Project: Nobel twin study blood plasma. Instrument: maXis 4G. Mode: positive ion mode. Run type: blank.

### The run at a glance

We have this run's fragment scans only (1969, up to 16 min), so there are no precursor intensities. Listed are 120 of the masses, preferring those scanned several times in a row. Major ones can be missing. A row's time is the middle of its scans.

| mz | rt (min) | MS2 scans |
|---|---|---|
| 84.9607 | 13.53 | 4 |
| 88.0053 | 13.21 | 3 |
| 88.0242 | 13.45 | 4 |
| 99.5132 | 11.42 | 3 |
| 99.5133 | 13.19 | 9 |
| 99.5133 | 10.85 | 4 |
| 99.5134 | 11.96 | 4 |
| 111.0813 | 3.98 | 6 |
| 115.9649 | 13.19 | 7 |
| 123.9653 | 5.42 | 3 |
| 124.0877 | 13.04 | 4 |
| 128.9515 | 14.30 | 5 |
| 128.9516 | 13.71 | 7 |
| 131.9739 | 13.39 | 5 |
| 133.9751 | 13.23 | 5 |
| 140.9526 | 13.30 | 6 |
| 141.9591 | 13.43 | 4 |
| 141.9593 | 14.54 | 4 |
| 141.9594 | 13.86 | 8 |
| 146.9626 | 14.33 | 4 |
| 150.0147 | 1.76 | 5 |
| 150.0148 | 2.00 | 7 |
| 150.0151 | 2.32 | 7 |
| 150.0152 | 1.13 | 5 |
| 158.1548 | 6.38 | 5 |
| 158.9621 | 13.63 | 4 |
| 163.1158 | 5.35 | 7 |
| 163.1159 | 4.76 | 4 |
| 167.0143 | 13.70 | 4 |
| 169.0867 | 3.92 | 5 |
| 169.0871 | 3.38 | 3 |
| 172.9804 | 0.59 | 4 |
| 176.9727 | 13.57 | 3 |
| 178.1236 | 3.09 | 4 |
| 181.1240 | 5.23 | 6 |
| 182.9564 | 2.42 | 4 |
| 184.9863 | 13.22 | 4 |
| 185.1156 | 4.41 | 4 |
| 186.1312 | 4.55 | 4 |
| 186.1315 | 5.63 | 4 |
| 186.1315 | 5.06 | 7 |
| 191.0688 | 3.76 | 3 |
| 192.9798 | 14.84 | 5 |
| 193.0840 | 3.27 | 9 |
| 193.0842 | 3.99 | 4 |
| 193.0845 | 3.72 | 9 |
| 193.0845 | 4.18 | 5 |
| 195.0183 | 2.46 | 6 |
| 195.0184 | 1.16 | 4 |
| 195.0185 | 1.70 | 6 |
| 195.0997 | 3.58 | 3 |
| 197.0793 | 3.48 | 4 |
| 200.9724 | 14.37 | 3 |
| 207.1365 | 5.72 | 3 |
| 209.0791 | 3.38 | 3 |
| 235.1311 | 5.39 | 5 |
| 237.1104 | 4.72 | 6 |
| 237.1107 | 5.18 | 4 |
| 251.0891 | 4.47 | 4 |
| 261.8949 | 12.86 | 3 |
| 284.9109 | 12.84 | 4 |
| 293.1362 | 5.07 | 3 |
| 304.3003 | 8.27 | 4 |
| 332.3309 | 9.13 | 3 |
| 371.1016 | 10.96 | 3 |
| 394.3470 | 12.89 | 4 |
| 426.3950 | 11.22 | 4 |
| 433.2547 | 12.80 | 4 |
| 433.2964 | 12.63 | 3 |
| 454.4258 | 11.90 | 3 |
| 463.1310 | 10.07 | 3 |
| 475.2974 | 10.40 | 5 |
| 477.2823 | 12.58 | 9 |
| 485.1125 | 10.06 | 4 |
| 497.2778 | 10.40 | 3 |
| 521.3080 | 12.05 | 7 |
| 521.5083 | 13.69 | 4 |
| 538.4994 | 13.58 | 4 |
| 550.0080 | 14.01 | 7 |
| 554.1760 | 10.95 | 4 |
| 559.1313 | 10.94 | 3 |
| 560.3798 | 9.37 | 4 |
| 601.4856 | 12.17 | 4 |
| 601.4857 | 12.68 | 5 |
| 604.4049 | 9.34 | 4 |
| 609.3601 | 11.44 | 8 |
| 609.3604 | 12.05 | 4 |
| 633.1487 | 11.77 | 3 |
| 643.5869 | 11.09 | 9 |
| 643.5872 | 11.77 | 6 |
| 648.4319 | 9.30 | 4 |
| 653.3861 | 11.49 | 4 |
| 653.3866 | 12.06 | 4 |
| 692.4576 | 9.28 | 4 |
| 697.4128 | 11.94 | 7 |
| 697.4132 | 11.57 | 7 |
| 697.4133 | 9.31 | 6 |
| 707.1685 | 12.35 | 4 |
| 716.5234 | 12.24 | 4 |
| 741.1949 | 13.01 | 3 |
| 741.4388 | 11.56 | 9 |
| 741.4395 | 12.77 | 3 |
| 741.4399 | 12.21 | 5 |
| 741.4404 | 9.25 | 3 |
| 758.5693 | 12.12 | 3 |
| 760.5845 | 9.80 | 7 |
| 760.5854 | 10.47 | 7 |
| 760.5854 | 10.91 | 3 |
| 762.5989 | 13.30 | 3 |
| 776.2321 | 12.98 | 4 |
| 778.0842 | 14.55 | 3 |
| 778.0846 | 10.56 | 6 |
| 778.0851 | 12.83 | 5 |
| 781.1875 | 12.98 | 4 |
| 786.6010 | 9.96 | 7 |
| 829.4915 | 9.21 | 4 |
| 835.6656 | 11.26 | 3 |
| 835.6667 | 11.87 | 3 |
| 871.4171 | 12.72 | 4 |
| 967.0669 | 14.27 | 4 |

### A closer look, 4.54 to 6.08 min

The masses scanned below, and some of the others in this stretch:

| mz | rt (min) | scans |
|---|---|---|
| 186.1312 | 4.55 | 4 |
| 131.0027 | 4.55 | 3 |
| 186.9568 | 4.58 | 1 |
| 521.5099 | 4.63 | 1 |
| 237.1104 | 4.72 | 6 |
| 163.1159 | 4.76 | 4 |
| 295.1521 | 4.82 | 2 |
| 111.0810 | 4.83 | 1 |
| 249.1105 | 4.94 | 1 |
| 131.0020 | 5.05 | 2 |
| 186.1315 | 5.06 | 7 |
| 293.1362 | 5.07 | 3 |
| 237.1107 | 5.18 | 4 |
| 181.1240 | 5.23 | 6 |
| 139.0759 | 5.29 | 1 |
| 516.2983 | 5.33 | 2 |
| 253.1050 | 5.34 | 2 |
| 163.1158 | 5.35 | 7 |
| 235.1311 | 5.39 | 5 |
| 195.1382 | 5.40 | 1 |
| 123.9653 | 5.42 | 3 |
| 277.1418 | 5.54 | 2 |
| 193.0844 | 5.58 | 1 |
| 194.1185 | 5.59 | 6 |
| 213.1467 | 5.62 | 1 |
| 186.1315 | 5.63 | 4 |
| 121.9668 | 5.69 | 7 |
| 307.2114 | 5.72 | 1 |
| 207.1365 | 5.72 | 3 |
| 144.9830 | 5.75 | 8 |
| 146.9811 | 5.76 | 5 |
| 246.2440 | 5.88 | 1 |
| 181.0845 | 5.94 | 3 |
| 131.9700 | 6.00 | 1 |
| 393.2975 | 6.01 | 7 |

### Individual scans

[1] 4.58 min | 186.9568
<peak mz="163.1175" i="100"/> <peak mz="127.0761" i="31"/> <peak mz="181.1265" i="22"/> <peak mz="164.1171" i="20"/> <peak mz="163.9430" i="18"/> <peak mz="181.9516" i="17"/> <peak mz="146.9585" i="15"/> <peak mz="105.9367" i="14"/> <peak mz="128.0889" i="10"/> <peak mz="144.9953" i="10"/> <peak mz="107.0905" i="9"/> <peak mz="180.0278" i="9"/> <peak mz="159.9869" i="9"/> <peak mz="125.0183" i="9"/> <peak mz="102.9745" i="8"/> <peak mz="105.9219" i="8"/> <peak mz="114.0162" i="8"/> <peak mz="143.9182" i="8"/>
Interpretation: Formula: undetermined. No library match.

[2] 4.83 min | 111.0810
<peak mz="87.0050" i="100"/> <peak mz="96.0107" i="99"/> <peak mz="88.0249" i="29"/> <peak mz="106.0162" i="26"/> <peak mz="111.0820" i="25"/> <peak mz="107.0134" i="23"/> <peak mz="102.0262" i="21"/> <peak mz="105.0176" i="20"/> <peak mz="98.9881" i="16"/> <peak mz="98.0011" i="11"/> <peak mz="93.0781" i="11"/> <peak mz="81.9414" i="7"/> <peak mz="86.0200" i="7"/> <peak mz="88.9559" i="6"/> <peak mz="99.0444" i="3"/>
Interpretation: Best ion formula, uncertain: C7H11O+. May be an in-source fragment. Some main peaks are unassigned, so the spectrum may be mixed.

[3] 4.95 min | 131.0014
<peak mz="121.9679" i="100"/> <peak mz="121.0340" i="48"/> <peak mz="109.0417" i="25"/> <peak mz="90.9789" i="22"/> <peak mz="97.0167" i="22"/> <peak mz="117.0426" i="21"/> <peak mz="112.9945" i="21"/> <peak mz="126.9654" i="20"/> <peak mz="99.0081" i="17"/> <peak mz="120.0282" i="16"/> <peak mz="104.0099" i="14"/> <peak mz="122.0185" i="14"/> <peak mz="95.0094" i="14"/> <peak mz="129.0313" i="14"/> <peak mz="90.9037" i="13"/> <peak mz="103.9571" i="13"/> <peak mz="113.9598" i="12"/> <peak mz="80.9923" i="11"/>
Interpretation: Formula: undetermined. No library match.

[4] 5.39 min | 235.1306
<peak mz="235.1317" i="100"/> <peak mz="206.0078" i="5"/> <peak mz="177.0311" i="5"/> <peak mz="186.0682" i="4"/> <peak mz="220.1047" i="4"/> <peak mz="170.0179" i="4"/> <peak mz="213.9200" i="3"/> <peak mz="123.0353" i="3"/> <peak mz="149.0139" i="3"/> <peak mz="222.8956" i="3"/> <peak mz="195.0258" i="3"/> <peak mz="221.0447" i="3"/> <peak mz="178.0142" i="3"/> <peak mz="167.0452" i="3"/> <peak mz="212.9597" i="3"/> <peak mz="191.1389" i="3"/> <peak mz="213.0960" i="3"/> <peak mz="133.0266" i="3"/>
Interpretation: Best ion formula, uncertain: C12H20NaO3+. This ion alone may not settle the call.

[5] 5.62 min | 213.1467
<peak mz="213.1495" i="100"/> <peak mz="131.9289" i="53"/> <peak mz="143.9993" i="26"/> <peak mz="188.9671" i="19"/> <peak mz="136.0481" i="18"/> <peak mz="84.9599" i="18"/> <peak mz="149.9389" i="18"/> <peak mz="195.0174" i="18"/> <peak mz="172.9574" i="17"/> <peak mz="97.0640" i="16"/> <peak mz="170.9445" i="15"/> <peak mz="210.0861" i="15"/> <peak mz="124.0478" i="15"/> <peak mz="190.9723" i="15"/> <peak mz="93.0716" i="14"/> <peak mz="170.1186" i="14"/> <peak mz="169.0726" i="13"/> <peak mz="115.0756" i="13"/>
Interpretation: Formula: undetermined. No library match.

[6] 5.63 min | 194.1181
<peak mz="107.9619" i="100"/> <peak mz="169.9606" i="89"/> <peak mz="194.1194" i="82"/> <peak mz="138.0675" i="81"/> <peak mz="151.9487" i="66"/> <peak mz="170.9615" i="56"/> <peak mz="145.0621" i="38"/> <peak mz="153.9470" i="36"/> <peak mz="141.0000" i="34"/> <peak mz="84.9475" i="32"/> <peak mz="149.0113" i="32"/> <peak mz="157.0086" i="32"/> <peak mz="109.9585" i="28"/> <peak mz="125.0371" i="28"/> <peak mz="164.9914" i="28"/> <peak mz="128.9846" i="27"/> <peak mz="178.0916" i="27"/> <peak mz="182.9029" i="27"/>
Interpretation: Formula: undetermined. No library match.

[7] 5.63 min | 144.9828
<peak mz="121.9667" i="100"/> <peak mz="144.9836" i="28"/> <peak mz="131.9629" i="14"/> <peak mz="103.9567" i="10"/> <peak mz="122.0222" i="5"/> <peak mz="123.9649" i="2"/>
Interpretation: Reads as inorganic or metal-containing ion. Confidence 0.80.

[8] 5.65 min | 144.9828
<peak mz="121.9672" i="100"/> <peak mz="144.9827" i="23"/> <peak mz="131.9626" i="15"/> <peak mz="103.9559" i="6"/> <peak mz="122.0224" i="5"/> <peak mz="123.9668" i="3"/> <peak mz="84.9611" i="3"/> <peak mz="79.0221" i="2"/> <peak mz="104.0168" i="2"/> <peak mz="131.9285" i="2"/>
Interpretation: Reads as inorganic or metal-containing ion. This scan alone may not settle the call. Confidence 0.77.

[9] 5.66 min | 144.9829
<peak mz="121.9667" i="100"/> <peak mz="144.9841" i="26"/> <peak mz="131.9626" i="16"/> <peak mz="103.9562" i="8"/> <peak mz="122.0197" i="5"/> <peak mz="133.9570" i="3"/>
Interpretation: Likely chromium adduct ion: CrC2H7NO3+. This scan alone may not settle the call. Confidence 0.84.

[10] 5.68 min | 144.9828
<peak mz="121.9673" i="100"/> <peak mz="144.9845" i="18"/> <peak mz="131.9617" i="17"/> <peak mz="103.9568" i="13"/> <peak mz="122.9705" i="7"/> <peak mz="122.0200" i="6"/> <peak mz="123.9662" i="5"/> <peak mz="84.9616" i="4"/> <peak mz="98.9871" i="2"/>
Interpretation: Likely chromium adduct ion: CrC2H7NO3+. This scan alone may not settle the call. Confidence 0.84.

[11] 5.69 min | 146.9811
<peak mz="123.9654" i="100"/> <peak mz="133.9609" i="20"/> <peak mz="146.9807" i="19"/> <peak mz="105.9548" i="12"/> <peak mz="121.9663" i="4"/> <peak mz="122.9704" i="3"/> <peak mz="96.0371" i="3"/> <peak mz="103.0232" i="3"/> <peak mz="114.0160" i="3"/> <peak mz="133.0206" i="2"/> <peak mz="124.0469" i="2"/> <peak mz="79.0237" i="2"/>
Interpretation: Reads as inorganic or metal-containing ion. Confidence 0.80.

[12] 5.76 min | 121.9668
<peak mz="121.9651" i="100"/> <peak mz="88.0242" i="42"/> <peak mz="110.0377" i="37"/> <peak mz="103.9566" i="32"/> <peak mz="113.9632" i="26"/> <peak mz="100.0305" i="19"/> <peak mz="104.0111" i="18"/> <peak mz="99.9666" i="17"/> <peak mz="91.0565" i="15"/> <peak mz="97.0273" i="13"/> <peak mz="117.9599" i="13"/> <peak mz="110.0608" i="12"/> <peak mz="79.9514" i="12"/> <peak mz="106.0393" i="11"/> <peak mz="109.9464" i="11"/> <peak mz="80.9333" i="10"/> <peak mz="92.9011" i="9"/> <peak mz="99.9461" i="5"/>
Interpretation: Reads as inorganic or metal-containing ion. This scan alone may not settle the call. Confidence 0.78.

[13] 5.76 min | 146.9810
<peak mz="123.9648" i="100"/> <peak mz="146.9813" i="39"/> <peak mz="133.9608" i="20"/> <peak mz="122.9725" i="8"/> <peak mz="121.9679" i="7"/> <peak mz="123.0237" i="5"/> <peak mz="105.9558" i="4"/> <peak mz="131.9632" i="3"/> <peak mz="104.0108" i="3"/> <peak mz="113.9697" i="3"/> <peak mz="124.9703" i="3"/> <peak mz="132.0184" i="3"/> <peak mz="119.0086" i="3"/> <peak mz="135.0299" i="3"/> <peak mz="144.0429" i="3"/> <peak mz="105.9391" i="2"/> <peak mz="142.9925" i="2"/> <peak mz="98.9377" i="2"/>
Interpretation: Reads as inorganic or metal-containing ion. Confidence 0.80.

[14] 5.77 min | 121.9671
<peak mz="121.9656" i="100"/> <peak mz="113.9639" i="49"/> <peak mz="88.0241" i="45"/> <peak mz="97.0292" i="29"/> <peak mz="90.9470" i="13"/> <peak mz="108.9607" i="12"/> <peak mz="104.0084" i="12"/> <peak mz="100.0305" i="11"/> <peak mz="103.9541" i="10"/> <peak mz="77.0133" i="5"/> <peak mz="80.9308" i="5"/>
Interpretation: Reads as inorganic or metal-containing ion. Confidence 0.80.

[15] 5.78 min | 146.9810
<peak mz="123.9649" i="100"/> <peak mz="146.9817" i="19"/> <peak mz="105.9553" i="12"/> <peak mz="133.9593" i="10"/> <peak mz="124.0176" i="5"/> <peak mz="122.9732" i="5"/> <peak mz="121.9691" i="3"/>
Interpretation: Reads as inorganic or metal-containing ion. Confidence 0.80.

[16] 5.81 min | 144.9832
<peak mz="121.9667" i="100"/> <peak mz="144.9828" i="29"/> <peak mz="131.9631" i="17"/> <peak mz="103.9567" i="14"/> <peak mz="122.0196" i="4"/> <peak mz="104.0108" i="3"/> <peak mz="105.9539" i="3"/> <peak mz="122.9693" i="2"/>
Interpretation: Likely chromium adduct ion: CrC2H7NO3+. This scan alone may not settle the call. Confidence 0.84.

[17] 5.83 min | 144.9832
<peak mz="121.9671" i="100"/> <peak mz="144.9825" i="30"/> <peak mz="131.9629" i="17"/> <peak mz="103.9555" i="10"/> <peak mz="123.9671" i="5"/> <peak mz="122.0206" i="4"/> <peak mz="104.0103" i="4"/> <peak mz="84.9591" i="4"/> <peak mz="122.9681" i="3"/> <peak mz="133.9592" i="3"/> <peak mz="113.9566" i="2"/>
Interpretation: Likely chromium adduct ion: CrC2H7NO3+. This scan alone may not settle the call. Confidence 0.84.

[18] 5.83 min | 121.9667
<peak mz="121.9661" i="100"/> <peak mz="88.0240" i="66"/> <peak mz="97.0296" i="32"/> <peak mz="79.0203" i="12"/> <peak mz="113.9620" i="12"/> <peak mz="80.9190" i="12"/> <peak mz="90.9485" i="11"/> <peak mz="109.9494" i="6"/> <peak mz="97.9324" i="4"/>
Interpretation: Reads as inorganic or metal-containing ion. This scan alone may not settle the call. Confidence 0.78.

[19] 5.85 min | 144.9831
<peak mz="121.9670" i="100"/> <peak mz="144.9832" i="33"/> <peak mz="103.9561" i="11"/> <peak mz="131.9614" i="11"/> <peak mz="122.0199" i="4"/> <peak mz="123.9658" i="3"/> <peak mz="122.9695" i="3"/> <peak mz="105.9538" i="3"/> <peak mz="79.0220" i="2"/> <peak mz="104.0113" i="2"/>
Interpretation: Reads as inorganic or metal-containing ion. Confidence 0.80.

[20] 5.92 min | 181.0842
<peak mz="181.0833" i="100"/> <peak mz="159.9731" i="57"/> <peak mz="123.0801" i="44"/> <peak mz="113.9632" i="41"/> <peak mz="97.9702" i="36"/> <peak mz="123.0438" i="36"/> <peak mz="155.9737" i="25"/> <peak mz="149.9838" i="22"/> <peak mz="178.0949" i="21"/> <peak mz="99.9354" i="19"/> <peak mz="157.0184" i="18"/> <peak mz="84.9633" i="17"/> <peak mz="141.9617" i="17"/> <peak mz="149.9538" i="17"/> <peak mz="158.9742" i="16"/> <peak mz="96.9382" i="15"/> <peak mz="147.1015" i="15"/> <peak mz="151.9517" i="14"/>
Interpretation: Best ion formula, uncertain: C8H14NaO3+. This spectrum alone may not be enough to confirm it. Some main peaks are unassigned, so the spectrum may be mixed.

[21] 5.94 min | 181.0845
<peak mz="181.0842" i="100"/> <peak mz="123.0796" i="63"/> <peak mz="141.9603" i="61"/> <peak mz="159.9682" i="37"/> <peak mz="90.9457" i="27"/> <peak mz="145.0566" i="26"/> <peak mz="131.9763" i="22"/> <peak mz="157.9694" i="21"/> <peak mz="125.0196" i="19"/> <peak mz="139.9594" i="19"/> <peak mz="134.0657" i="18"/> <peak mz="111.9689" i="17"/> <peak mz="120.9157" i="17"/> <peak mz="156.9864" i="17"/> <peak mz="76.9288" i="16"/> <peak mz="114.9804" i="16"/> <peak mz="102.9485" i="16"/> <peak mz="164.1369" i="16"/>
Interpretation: Formula: undetermined. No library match.

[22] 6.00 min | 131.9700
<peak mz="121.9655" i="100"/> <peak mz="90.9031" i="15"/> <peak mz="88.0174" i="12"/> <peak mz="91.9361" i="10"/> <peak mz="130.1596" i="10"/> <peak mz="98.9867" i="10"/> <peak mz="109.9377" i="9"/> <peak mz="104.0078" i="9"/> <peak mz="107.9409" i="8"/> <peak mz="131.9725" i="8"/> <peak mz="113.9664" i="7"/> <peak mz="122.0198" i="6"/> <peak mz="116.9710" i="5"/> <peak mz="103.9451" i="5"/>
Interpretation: Reads as inorganic or metal-containing ion. Confidence 0.80.

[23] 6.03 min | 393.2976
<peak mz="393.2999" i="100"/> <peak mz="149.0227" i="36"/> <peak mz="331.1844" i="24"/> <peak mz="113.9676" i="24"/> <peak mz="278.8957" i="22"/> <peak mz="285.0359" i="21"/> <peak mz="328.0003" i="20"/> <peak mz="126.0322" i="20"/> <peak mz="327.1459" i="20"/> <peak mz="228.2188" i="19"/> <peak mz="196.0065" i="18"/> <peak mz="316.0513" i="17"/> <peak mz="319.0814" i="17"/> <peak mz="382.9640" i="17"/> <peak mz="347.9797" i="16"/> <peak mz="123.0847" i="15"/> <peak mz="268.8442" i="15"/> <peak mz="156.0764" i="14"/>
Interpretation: Best ion formula, uncertain: C22H42NaO4+. This ion alone may not settle the call. Some main peaks are unassigned, so the spectrum may be mixed.

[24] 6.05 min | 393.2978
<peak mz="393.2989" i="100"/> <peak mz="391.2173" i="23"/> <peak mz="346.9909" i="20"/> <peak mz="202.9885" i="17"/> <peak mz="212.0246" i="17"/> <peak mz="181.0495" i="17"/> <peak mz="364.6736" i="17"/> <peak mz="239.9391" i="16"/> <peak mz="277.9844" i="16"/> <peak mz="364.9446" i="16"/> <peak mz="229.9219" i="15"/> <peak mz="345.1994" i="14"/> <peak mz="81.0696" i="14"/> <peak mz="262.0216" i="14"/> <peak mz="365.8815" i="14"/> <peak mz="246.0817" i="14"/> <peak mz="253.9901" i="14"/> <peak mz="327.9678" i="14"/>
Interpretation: Best ion formula, uncertain: C22H42NaO4+. This ion alone may not settle the call. Some main peaks are unassigned, so the spectrum may be mixed.

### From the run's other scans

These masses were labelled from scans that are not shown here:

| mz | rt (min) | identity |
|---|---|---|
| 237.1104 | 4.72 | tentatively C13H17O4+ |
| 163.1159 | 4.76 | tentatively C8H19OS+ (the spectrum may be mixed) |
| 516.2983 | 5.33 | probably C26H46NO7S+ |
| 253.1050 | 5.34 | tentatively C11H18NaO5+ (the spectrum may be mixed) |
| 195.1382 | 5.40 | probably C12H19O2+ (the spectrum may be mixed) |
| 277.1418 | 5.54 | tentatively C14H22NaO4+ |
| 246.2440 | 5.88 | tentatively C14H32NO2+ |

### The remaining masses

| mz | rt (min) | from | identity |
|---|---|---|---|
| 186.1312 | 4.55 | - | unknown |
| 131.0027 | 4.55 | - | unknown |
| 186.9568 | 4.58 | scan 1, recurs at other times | unknown (perhaps background, or a peak's tail) |
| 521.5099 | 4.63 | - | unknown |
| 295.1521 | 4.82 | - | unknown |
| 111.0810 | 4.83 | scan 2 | tentatively C7H11O+ (the spectrum may be mixed) |
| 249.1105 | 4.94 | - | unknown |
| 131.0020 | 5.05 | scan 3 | unknown |
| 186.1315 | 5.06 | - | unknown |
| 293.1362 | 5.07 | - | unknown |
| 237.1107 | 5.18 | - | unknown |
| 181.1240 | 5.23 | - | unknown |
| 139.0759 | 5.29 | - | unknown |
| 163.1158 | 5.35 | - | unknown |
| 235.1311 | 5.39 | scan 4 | tentatively C12H20NaO3+ |
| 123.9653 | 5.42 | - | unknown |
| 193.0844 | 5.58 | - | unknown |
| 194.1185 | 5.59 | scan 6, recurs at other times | unknown (perhaps background, or a peak's tail) |
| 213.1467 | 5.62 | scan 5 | unknown |
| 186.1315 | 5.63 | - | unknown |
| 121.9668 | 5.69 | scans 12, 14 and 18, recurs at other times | probably an inorganic or metal-containing ion (perhaps background, or a peak's tail) |
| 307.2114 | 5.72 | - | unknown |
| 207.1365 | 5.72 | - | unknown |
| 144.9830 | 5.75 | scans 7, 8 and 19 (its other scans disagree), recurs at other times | probably an inorganic or metal-containing ion (perhaps background, or a peak's tail) |
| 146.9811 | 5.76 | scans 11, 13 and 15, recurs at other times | probably an inorganic or metal-containing ion (perhaps background, or a peak's tail) |
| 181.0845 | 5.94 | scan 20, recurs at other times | tentatively C8H14NaO3+ (the spectrum may be mixed) (perhaps background, or a peak's tail) |
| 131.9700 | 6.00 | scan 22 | probably an inorganic or metal-containing ion |
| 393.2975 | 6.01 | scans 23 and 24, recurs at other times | tentatively C22H42NaO4+ (the spectrum may be mixed) (perhaps background, or a peak's tail) |